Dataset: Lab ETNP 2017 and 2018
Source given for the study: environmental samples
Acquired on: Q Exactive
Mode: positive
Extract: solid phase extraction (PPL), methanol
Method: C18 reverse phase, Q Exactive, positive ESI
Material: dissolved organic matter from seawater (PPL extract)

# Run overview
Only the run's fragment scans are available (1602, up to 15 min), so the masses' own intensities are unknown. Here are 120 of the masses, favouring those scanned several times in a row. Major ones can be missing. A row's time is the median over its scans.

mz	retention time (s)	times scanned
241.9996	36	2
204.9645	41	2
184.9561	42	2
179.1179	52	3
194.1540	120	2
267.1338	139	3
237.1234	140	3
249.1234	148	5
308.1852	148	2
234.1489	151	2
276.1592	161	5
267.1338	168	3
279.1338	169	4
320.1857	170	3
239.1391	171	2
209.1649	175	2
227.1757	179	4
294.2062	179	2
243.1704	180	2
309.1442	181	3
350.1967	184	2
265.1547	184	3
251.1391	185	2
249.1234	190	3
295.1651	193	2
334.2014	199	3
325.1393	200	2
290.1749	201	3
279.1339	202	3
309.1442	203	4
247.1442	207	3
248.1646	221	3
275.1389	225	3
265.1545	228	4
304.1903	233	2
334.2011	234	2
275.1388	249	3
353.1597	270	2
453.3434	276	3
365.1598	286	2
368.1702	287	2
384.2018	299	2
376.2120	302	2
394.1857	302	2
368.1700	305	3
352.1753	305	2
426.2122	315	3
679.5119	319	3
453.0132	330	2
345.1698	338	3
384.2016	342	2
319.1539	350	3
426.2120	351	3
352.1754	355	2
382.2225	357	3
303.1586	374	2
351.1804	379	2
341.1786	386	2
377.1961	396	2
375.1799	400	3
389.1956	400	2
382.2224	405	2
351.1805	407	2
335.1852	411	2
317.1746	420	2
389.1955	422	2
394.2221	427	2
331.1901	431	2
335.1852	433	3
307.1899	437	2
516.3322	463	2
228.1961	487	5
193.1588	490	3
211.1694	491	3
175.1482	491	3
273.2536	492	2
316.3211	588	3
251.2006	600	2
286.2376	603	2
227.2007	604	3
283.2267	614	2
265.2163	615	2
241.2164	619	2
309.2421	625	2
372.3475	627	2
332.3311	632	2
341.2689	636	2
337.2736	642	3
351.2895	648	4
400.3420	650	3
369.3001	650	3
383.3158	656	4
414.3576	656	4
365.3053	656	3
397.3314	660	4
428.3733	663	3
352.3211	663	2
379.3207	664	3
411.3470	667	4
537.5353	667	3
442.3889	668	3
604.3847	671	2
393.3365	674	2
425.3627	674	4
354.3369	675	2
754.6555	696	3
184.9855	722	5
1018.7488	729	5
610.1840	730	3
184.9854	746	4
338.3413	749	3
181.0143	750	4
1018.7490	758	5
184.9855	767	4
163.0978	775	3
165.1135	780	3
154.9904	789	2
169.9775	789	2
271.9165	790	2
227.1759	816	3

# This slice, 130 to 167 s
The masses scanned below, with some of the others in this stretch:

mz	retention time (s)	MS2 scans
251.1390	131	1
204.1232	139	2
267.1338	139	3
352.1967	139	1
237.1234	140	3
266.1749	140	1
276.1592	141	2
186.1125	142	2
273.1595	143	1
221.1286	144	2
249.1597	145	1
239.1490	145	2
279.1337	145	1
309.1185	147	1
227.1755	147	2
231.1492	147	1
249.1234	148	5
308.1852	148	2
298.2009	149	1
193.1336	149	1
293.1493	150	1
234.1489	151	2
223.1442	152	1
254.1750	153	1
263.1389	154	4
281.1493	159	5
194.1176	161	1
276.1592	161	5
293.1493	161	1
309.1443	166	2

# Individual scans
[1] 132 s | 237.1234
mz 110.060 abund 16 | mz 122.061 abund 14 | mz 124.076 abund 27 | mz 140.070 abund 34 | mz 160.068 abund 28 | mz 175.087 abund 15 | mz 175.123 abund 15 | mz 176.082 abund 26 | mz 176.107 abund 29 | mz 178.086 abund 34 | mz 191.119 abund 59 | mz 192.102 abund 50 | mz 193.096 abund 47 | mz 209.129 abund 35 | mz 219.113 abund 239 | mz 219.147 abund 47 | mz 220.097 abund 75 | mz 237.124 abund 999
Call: The ion is C12H17N2O3+.
Fragment ions: m/z 110.060 C6H8NO+ | m/z 122.061 C7H8NO+ | m/z 124.076 C7H10NO+ | m/z 140.070 C7H10NO2+ loss of C5H7NO | m/z 175.087 C10H11N2O+ loss of C2H6O2 | m/z 175.123 C11H15N2+ loss of CH2O3 | m/z 176.107 C11H14NO+ loss of CH3NO2 | m/z 178.086 C10H12NO2+ loss of C2H5NO | m/z 191.119 C11H15N2O+ loss of CH2O2 | m/z 192.102 C11H14NO2+ loss of CH3NO | m/z 193.096 C10H13N2O2+ loss of C2H4O | m/z 209.129 C11H17N2O2+ loss of CO | m/z 219.113 C12H15N2O2+ loss of H2O | m/z 220.097 C12H14NO3+ loss of NH3 | m/z 237.124 precursor

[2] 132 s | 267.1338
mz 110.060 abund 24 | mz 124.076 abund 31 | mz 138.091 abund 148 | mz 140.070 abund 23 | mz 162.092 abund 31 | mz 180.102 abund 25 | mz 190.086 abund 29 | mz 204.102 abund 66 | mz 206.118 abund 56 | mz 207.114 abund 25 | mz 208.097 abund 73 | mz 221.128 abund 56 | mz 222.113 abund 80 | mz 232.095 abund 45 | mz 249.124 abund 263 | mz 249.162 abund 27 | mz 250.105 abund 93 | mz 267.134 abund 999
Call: The ion is C13H19N2O4+.
Fragment ions: m/z 110.060 C6H8NO+ | m/z 124.076 C7H10NO+ | m/z 138.091 C8H12NO+ | m/z 140.070 C7H10NO2+ | m/z 162.092 C10H12NO+ | m/z 180.102 C10H14NO2+ loss of C3H5NO2 | m/z 190.086 C11H12NO2+ loss of C2H7NO2 | m/z 204.102 C12H14NO2+ loss of CH5NO2 | m/z 206.118 C12H16NO2+ loss of CH3NO2 | m/z 207.114 C11H15N2O2+ loss of C2H4O2 | m/z 208.097 C11H14NO3+ loss of C2H5NO | m/z 221.128 C12H17N2O2+ loss of CH2O2 | m/z 222.113 C12H16NO3+ loss of CH3NO | m/z 249.124 C13H17N2O3+ loss of H2O | m/z 267.134 precursor

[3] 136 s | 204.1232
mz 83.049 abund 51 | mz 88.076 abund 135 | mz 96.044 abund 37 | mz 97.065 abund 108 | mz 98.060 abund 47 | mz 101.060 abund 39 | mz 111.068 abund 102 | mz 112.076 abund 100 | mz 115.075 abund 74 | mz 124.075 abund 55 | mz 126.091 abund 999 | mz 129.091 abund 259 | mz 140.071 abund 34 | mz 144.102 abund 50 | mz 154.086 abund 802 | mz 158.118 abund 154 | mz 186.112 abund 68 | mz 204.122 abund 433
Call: The ion is C9H18NO4+.
Fragment ions: m/z 83.049 C5H7O+ | m/z 88.076 C4H10NO+ | m/z 97.065 C6H9O+ | m/z 98.060 C5H8NO+ | m/z 112.076 C6H10NO+ loss of C3H8O3 | m/z 115.075 C6H11O2+ loss of C3H7NO2 | m/z 124.075 C7H10NO+ | m/z 126.091 C7H12NO+ loss of C2H6O3 | m/z 129.091 C7H13O2+ loss of C2H5NO2 | m/z 144.102 C7H14NO2+ loss of C2H4O2 | m/z 154.086 C8H12NO2+ | m/z 158.118 C8H16NO2+ loss of CH2O2 | m/z 186.112 C9H16NO3+ loss of H2O | m/z 204.122 precursor

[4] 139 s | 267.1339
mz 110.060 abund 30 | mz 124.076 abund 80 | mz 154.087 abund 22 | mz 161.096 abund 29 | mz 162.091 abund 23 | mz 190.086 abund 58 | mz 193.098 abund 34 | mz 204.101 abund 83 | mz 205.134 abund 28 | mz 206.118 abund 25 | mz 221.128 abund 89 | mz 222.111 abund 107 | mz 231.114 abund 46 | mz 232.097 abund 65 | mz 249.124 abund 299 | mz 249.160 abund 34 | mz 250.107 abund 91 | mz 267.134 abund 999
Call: The ion is C13H19N2O4+.
Fragment ions: m/z 110.060 C6H8NO+ | m/z 124.076 C7H10NO+ | m/z 154.087 C8H12NO2+ | m/z 161.096 C11H13O+ | m/z 162.091 C10H12NO+ | m/z 190.086 C11H12NO2+ loss of C2H7NO2 | m/z 193.098 C10H13N2O2+ loss of C3H6O2 | m/z 204.101 C12H14NO2+ loss of CH5NO2 | m/z 205.134 C12H17N2O+ loss of CH2O3 | m/z 206.118 C12H16NO2+ loss of CH3NO2 | m/z 221.128 C12H17N2O2+ loss of CH2O2 | m/z 232.097 C13H14NO3+ loss of H2O + NH3 | m/z 249.124 C13H17N2O3+ loss of H2O | m/z 250.107 C13H16NO4+ loss of NH3 | m/z 267.134 precursor

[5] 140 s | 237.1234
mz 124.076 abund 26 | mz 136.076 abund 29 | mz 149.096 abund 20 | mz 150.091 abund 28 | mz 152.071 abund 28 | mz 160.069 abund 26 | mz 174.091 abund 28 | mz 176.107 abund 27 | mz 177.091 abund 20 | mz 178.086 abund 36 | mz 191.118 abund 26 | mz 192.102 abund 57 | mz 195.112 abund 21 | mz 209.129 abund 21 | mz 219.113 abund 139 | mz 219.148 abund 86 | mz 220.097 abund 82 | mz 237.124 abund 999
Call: The ion is C12H17N2O3+.
Fragment ions: m/z 124.076 C7H10NO+ | m/z 136.076 C8H10NO+ | m/z 149.096 C10H13O+ loss of C2H4N2O2 | m/z 150.091 C9H12NO+ loss of C3H5NO2 | m/z 152.071 C8H10NO2+ loss of C4H7NO | m/z 174.091 C11H12NO+ loss of CH5NO2 | m/z 176.107 C11H14NO+ loss of CH3NO2 | m/z 177.091 C11H13O2+ loss of CH4N2O | m/z 178.086 C10H12NO2+ loss of C2H5NO | m/z 191.118 C11H15N2O+ loss of CH2O2 | m/z 192.102 C11H14NO2+ loss of CH3NO | m/z 195.112 C10H15N2O2+ loss of C2H2O | m/z 209.129 C11H17N2O2+ loss of CO | m/z 219.113 C12H15N2O2+ loss of H2O | m/z 220.097 C12H14NO3+ loss of NH3 | m/z 237.124 precursor

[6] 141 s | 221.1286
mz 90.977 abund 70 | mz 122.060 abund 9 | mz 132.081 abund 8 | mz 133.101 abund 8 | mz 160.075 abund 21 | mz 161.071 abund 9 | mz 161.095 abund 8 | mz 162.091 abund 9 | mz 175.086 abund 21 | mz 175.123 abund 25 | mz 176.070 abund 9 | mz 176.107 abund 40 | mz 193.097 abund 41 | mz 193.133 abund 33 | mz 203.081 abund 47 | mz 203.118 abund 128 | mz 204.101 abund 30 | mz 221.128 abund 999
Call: The ion is C12H17N2O2+.
Fragment ions: m/z 122.060 C7H8NO+ loss of C5H9NO | m/z 132.081 C9H10N+ loss of C3H7NO2 | m/z 133.101 C10H13+ loss of C2H4N2O2 | m/z 160.075 C10H10NO+ loss of C2H7NO | m/z 161.071 C9H9N2O+ loss of C3H8O | m/z 161.095 C11H13O+ loss of CH4N2O | m/z 162.091 C10H12NO+ loss of C2H5NO | m/z 175.086 C10H11N2O+ loss of C2H6O | m/z 175.123 C11H15N2+ loss of CH2O2 | m/z 176.070 C10H10NO2+ loss of C2H7N | m/z 176.107 C11H14NO+ loss of CH3NO | m/z 193.097 C10H13N2O2+ loss of C2H4 | m/z 193.133 C11H17N2O+ loss of CO | m/z 203.118 C12H15N2O+ loss of H2O | m/z 204.101 C12H14NO2+ loss of NH3 | m/z 221.128 precursor

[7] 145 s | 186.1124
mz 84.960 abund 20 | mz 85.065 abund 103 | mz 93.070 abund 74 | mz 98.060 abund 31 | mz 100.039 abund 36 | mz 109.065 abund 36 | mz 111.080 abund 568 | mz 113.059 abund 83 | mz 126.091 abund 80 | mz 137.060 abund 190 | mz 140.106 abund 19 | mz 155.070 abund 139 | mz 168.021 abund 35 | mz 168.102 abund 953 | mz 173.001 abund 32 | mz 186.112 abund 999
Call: The ion is C9H16NO3+.
Fragment ions: m/z 85.065 C5H9O+ | m/z 93.070 C7H9+ loss of C2H7NO3 | m/z 111.080 C7H11O+ loss of C2H5NO2 | m/z 113.059 C6H9O2+ loss of C3H7NO | m/z 126.091 C7H12NO+ loss of C2H4O2 | m/z 137.060 C8H9O2+ | m/z 155.070 C8H11O3+ loss of CH5N | m/z 168.102 C9H14NO2+ loss of H2O | m/z 186.112 precursor

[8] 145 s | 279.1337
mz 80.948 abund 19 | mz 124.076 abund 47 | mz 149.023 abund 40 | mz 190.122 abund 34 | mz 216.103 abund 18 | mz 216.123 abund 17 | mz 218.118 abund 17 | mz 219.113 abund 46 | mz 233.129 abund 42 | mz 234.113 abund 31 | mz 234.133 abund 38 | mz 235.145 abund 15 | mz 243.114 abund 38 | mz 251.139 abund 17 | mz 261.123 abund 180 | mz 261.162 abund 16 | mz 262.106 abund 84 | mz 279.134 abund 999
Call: The ion is C14H19N2O4+.
Fragment ions: m/z 124.076 C7H10NO+ | m/z 149.023 C8H5O3+ | m/z 190.122 C12H16NO+ loss of C2H3NO3 | m/z 216.103 C13H14NO2+ loss of CH5NO2 | m/z 218.118 C13H16NO2+ loss of CH3NO2 | m/z 219.113 C12H15N2O2+ loss of C2H4O2 | m/z 233.129 C13H17N2O2+ loss of CH2O2 | m/z 234.113 C13H16NO3+ loss of CH3NO | m/z 235.145 C13H19N2O2+ loss of CO2 | m/z 243.114 C14H15N2O2+ loss of 2 H2O | m/z 251.139 C13H19N2O3+ loss of CO | m/z 261.123 C14H17N2O3+ loss of H2O | m/z 279.134 precursor

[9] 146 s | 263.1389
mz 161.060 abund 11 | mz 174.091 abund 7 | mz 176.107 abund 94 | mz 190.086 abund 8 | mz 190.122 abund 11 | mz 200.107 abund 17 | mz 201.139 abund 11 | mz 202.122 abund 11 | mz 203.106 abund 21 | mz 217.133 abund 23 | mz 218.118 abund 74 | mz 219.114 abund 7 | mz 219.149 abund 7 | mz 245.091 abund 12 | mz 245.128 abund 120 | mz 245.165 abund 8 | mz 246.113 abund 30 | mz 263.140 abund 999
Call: The ion is C14H19N2O3+.
Fragment ions: m/z 161.060 C10H9O2+ | m/z 174.091 C11H12NO+ loss of C3H7NO2 | m/z 176.107 C11H14NO+ loss of C3H5NO2 | m/z 190.086 C11H12NO2+ loss of C3H7NO | m/z 190.122 C12H16NO+ loss of C2H3NO2 | m/z 200.107 C13H14NO+ loss of CH5NO2 | m/z 201.139 C13H17N2+ loss of CH2O3 | m/z 202.122 C13H16NO+ loss of CH3NO2 | m/z 203.106 C13H15O2+ loss of CH4N2O | m/z 217.133 C13H17N2O+ loss of CH2O2 | m/z 218.118 C13H16NO2+ loss of CH3NO | m/z 219.149 C13H19N2O+ loss of CO2 | m/z 245.128 C14H17N2O2+ loss of H2O | m/z 246.113 C14H16NO3+ loss of NH3 | m/z 263.140 precursor

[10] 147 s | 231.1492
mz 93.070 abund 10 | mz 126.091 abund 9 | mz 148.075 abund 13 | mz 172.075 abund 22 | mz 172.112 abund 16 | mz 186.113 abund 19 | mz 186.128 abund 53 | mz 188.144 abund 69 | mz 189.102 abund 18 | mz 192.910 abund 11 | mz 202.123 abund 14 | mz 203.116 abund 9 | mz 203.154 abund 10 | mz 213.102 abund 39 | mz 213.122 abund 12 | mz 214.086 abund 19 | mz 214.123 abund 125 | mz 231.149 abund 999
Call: The ion is C14H19N2O+.
Fragment ions: m/z 93.070 C7H9+ | m/z 126.091 C7H12NO+ | m/z 148.075 C9H10NO+ loss of C5H9N | m/z 172.075 C11H10NO+ loss of C3H9N | m/z 172.112 C12H14N+ loss of C2H5NO | m/z 186.128 C13H16N+ loss of CH3NO | m/z 188.144 C13H18N+ loss of HNCO | m/z 189.102 C11H13N2O+ loss of C3H6 | m/z 202.123 C13H16NO+ loss of CH3N | m/z 203.154 C13H19N2+ loss of CO | m/z 214.123 C14H16NO+ loss of NH3 | m/z 231.149 precursor

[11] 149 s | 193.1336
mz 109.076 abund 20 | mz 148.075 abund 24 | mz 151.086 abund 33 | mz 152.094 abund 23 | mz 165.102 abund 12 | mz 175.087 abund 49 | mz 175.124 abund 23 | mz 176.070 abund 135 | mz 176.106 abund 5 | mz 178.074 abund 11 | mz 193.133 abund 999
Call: Ion C11H17N2O+, likely [M+H]+ of C11H16N2O; structure open.

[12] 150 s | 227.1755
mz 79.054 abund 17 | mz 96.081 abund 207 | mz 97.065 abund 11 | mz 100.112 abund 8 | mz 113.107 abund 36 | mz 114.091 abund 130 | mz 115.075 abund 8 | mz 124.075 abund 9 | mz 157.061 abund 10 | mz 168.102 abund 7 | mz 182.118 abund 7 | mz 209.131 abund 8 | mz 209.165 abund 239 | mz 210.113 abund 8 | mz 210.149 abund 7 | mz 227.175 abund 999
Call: The ion is C12H23N2O2+.
Fragment ions: m/z 79.054 C6H7+ | m/z 96.081 C6H10N+ | m/z 97.065 C6H9O+ | m/z 113.107 C6H13N2+ | m/z 114.091 C6H12NO+ | m/z 209.165 C12H21N2O+ loss of H2O | m/z 227.175 precursor

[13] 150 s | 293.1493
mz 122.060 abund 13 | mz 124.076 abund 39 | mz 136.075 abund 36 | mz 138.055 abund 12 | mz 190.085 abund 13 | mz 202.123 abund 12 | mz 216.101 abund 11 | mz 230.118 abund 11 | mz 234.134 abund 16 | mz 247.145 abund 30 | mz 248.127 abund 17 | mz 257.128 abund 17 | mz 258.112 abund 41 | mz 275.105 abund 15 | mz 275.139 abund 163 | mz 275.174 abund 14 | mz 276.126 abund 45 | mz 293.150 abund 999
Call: The ion is C15H21N2O4+.
Fragment ions: m/z 122.060 C7H8NO+ | m/z 124.076 C7H10NO+ | m/z 136.075 C8H10NO+ | m/z 138.055 C7H8NO2+ | m/z 190.085 C11H12NO2+ | m/z 202.123 C13H16NO+ loss of C2H5NO3 | m/z 216.101 C13H14NO2+ loss of C2H7NO2 | m/z 230.118 C14H16NO2+ loss of CH5NO2 | m/z 247.145 C14H19N2O2+ loss of CH2O2 | m/z 248.127 C14H18NO3+ loss of CH3NO | m/z 257.128 C15H17N2O2+ loss of 2 H2O | m/z 258.112 C15H16NO3+ loss of H2O + NH3 | m/z 275.139 C15H19N2O3+ loss of H2O | m/z 293.150 precursor
Ranked candidates for C15H20N2O4 [M+H]+: Bripiodionen, CC(C)C1OC(=C2C(=O)C(CC(N)=O)N=C2O)C=CC1C: 0.08 | Epiderstatin, CC1CC(C)C(O)=NC1=CC(=O)CC1CC(=O)N=C(O)C1: 0.04 | not listed: 0.88

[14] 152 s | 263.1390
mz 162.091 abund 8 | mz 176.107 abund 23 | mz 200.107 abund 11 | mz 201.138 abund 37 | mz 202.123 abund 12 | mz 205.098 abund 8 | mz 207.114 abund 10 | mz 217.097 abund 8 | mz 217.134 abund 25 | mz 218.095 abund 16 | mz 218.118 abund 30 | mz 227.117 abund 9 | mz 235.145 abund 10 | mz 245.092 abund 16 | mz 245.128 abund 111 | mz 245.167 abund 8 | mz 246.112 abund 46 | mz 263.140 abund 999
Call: The ion is C14H19N2O3+.
Fragment ions: m/z 162.091 C10H12NO+ | m/z 176.107 C11H14NO+ loss of C3H5NO2 | m/z 200.107 C13H14NO+ loss of CH5NO2 | m/z 201.138 C13H17N2+ loss of CH2O3 | m/z 202.123 C13H16NO+ loss of CH3NO2 | m/z 205.098 C11H13N2O2+ loss of C3H6O | m/z 217.097 C12H13N2O2+ loss of C2H6O | m/z 217.134 C13H17N2O+ loss of CH2O2 | m/z 218.118 C13H16NO2+ loss of CH3NO | m/z 245.128 C14H17N2O2+ loss of H2O | m/z 246.112 C14H16NO3+ loss of NH3 | m/z 263.140 precursor

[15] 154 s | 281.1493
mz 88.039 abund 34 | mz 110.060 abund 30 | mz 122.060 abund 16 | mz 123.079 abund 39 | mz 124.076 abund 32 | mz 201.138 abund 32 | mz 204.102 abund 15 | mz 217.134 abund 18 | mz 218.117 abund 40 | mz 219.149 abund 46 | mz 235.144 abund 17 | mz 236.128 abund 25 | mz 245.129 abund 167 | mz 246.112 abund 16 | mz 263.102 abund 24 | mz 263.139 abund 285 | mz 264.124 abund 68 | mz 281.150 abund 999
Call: The ion is C14H21N2O4+.
Fragment ions: m/z 88.039 C3H6NO2+ | m/z 110.060 C6H8NO+ | m/z 122.060 C7H8NO+ | m/z 124.076 C7H10NO+ | m/z 201.138 C13H17N2+ loss of CH4O4 | m/z 204.102 C12H14NO2+ loss of C2H7NO2 | m/z 217.134 C13H17N2O+ loss of CH2O2 + H2O | m/z 218.117 C13H16NO2+ loss of CH5NO2 | m/z 219.149 C13H19N2O+ loss of CH2O3 | m/z 235.144 C13H19N2O2+ loss of CH2O2 | m/z 236.128 C13H18NO3+ loss of CH3NO | m/z 245.129 C14H17N2O2+ loss of 2 H2O | m/z 246.112 C14H16NO3+ loss of H2O + NH3 | m/z 263.139 C14H19N2O3+ loss of H2O | m/z 264.124 C14H18NO4+ loss of NH3 | m/z 281.150 precursor

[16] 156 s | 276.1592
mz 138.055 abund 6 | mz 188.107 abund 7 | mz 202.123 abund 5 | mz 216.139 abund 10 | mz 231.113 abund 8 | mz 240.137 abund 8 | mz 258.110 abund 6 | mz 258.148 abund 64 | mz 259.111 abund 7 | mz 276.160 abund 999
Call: The ion is C16H22NO3+.
Fragment ions: m/z 138.055 C7H8NO2+ | m/z 188.107 C12H14NO+ loss of C4H8O2 | m/z 202.123 C13H16NO+ loss of C3H6O2 | m/z 216.139 C14H18NO+ loss of C2H4O2 | m/z 258.148 C16H20NO2+ loss of H2O | m/z 276.160 precursor
Ranked candidates for C16H21NO3 [M+H]+: CC1CC23C4=C(O)C(=O)C(C1O)C2CCCN3CC=C4: 0.09 | CC1CC2C(=O)C(O)=C3C=CCN4CCCC2(O)C34C1: 0.08 | O=C1CC2CC3C(=O)C4(O)N5CCCC13C4(CCC5)C2 (in silico): 0.08 | not listed: 0.75

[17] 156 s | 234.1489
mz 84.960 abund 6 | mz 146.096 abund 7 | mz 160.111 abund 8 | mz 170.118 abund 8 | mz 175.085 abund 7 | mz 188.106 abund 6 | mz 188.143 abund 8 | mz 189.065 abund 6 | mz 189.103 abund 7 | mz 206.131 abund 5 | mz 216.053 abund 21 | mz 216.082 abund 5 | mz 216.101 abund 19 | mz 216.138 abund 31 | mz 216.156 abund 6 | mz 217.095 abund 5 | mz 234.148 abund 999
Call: The ion is C14H20NO2+.

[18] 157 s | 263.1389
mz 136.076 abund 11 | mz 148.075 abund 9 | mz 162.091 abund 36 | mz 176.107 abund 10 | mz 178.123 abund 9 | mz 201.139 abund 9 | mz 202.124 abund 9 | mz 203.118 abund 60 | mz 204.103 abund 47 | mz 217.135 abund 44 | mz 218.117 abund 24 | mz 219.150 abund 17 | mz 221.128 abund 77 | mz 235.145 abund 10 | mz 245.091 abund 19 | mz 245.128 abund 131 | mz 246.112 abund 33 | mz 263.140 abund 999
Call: The ion is C14H19N2O3+.
Fragment ions: m/z 136.076 C8H10NO+ | m/z 148.075 C9H10NO+ | m/z 162.091 C10H12NO+ | m/z 176.107 C11H14NO+ loss of C3H5NO2 | m/z 178.123 C11H16NO+ loss of C3H3NO2 | m/z 201.139 C13H17N2+ loss of CH2O3 | m/z 202.124 C13H16NO+ loss of CH3NO2 | m/z 203.118 C12H15N2O+ loss of C2H4O2 | m/z 204.103 C12H14NO2+ loss of C2H5NO | m/z 218.117 C13H16NO2+ loss of CH3NO | m/z 219.150 C13H19N2O+ loss of CO2 | m/z 221.128 C12H17N2O2+ loss of C2H2O | m/z 245.128 C14H17N2O2+ loss of H2O | m/z 246.112 C14H16NO3+ loss of NH3 | m/z 263.140 precursor

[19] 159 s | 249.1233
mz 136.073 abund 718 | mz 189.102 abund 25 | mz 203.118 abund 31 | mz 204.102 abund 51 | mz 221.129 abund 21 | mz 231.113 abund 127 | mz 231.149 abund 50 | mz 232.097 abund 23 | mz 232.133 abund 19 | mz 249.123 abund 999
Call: Best ion formula, uncertain: C13H17N2O3+.

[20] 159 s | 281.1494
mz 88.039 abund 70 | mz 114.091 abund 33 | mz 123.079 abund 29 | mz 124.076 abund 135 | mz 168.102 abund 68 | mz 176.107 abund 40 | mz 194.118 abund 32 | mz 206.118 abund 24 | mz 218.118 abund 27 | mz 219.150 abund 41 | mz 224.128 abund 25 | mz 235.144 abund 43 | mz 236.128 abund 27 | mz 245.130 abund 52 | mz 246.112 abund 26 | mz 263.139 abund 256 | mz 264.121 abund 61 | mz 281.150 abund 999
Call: The ion is C14H21N2O4+.
Fragment ions: m/z 88.039 C3H6NO2+ | m/z 114.091 C6H12NO+ | m/z 123.079 C8H11O+ | m/z 124.076 C7H10NO+ | m/z 168.102 C9H14NO2+ | m/z 176.107 C11H14NO+ | m/z 194.118 C11H16NO2+ loss of C3H5NO2 | m/z 206.118 C12H16NO2+ loss of C2H5NO2 | m/z 218.118 C13H16NO2+ loss of CH5NO2 | m/z 219.150 C13H19N2O+ loss of CH2O3 | m/z 224.128 C12H18NO3+ loss of C2H3NO | m/z 235.144 C13H19N2O2+ loss of CH2O2 | m/z 236.128 C13H18NO3+ loss of CH3NO | m/z 246.112 C14H16NO3+ loss of H2O + NH3 | m/z 263.139 C14H19N2O3+ loss of H2O | m/z 281.150 precursor

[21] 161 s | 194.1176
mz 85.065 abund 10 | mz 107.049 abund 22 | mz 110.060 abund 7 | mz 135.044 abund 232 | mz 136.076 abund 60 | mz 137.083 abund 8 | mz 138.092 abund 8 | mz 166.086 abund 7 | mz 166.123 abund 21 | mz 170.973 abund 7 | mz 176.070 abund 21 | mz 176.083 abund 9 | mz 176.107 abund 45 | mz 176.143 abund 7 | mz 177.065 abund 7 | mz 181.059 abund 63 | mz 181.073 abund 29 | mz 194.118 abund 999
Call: Ion C11H16NO2+, likely [M+H]+ of C11H15NO2; structure open. This scan alone may not settle the call.
Fragment ions: m/z 85.065 C5H9O+ | m/z 107.049 C7H7O+ loss of C4H9NO | m/z 135.044 C8H7O2+ loss of C3H9N | m/z 136.076 C8H10NO+ loss of C3H6O | m/z 166.123 C10H16NO+ loss of CO | m/z 176.107 C11H14NO+ loss of H2O | m/z 194.118 precursor

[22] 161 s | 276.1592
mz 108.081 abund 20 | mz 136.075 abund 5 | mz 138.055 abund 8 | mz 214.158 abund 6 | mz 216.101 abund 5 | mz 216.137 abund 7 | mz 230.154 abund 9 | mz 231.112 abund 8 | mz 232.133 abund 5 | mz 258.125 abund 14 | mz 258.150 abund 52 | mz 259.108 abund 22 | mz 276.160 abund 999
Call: The ion is C16H22NO3+.
Fragment ions: m/z 108.081 C7H10N+ | m/z 136.075 C8H10NO+ | m/z 138.055 C7H8NO2+ | m/z 214.158 C15H20N+ loss of CH2O3 | m/z 230.154 C15H20NO+ loss of CH2O2 | m/z 232.133 C14H18NO2+ loss of C2H4O | m/z 258.125 C16H18O3+• | m/z 258.150 C16H20NO2+ loss of H2O | m/z 276.160 precursor
Ranked candidates for C16H21NO3 [M+H]+: Annotine, CC12CC34C5CCCN3CC=CC4(O)C1CC5OC2=O: 0.13 | O=C1CC2=C(CCCN3CCC4=CCC(O)CC423)CO1: 0.06 | Annotinine, CC1CC23C4CCCN2CC2OC2C13C1CC4OC1=O: 0.04 | not listed: 0.77

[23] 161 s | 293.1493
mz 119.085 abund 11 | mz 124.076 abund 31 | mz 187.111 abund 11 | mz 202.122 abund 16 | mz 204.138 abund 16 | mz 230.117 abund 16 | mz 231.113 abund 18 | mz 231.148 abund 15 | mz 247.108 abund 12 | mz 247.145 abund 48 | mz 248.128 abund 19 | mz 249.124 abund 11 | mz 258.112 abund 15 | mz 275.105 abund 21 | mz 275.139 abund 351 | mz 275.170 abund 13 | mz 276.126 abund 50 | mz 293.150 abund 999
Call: The ion is C15H21N2O4+.
Fragment ions: m/z 124.076 C7H10NO+ | m/z 202.122 C13H16NO+ loss of C2H5NO3 | m/z 204.138 C13H18NO+ loss of C2H3NO3 | m/z 230.117 C14H16NO2+ loss of CH5NO2 | m/z 231.113 C13H15N2O2+ loss of C2H6O2 | m/z 231.148 C14H19N2O+ loss of CH2O3 | m/z 247.145 C14H19N2O2+ loss of CH2O2 | m/z 248.128 C14H18NO3+ loss of CH3NO | m/z 258.112 C15H16NO3+ loss of H2O + NH3 | m/z 275.139 C15H19N2O3+ loss of H2O | m/z 293.150 precursor
Ranked candidates for C15H20N2O4 [M+H]+: Bripiodionen, CC(C)C1OC(=C2C(=O)C(CC(N)=O)N=C2O)C=CC1C: 0.08 | Epiderstatin, CC1CC(C)C(O)=NC1=CC(=O)CC1CC(=O)N=C(O)C1: 0.04 | not listed: 0.88

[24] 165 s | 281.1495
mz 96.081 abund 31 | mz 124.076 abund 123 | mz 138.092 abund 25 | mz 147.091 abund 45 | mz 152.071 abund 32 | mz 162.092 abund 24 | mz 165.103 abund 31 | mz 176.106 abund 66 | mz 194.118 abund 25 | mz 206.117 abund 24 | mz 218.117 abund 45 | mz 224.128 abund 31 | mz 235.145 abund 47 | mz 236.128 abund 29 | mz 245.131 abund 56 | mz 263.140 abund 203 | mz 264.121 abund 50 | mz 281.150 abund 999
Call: The ion is C14H21N2O4+.
Fragment ions: m/z 96.081 C6H10N+ | m/z 124.076 C7H10NO+ | m/z 138.092 C8H12NO+ | m/z 147.091 C9H11N2+ | m/z 152.071 C8H10NO2+ | m/z 162.092 C10H12NO+ | m/z 165.103 C9H13N2O+ | m/z 176.106 C11H14NO+ | m/z 194.118 C11H16NO2+ loss of C3H5NO2 | m/z 206.117 C12H16NO2+ loss of C2H5NO2 | m/z 218.117 C13H16NO2+ loss of CH5NO2 | m/z 224.128 C12H18NO3+ loss of C2H3NO | m/z 235.145 C13H19N2O2+ loss of CH2O2 | m/z 236.128 C13H18NO3+ loss of CH3NO | m/z 263.140 C14H19N2O3+ loss of H2O | m/z 281.150 precursor

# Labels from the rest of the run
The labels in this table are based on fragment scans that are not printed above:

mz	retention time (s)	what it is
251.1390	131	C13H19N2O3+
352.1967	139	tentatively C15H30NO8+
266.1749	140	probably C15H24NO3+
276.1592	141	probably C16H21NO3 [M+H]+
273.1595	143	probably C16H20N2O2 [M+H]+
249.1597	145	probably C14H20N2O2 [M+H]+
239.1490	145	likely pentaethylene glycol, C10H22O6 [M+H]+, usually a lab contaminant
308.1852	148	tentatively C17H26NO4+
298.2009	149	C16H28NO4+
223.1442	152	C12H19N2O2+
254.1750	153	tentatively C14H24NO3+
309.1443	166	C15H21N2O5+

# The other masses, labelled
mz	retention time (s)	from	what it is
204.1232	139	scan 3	C9H18NO4+
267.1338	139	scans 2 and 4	C13H19N2O4+
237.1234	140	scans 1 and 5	C12H17N2O3+
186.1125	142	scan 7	C9H16NO3+
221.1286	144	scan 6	C12H17N2O2+
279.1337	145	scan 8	C14H19N2O4+
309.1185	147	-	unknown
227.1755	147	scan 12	C12H23N2O2+
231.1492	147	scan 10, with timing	probably [M+H-H2O]+ of the molecule that gives 249.1597 (C14H20N2O2)
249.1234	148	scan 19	tentatively C13H17N2O3+
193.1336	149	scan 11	probably C11H16N2O [M+H]+
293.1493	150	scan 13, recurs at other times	C15H21N2O4+ (perhaps background, or a peak's tail)
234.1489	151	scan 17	probably C14H20NO2+
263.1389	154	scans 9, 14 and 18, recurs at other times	C14H19N2O3+ (perhaps background, or a peak's tail)
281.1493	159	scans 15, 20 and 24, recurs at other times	C14H21N2O4+ (perhaps background, or a peak's tail)
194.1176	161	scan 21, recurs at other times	probably C11H15NO2 [M+H]+ (perhaps background, or a peak's tail)
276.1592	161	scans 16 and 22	C16H22NO3+
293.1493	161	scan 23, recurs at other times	C15H21N2O4+ (perhaps background, or a peak's tail)

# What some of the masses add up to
- At 145 s, 2 masses probably come from one molecule, C14H20N2O2: 249.1597 [M+H]+ and 231.1492 [M+H-H2O]+.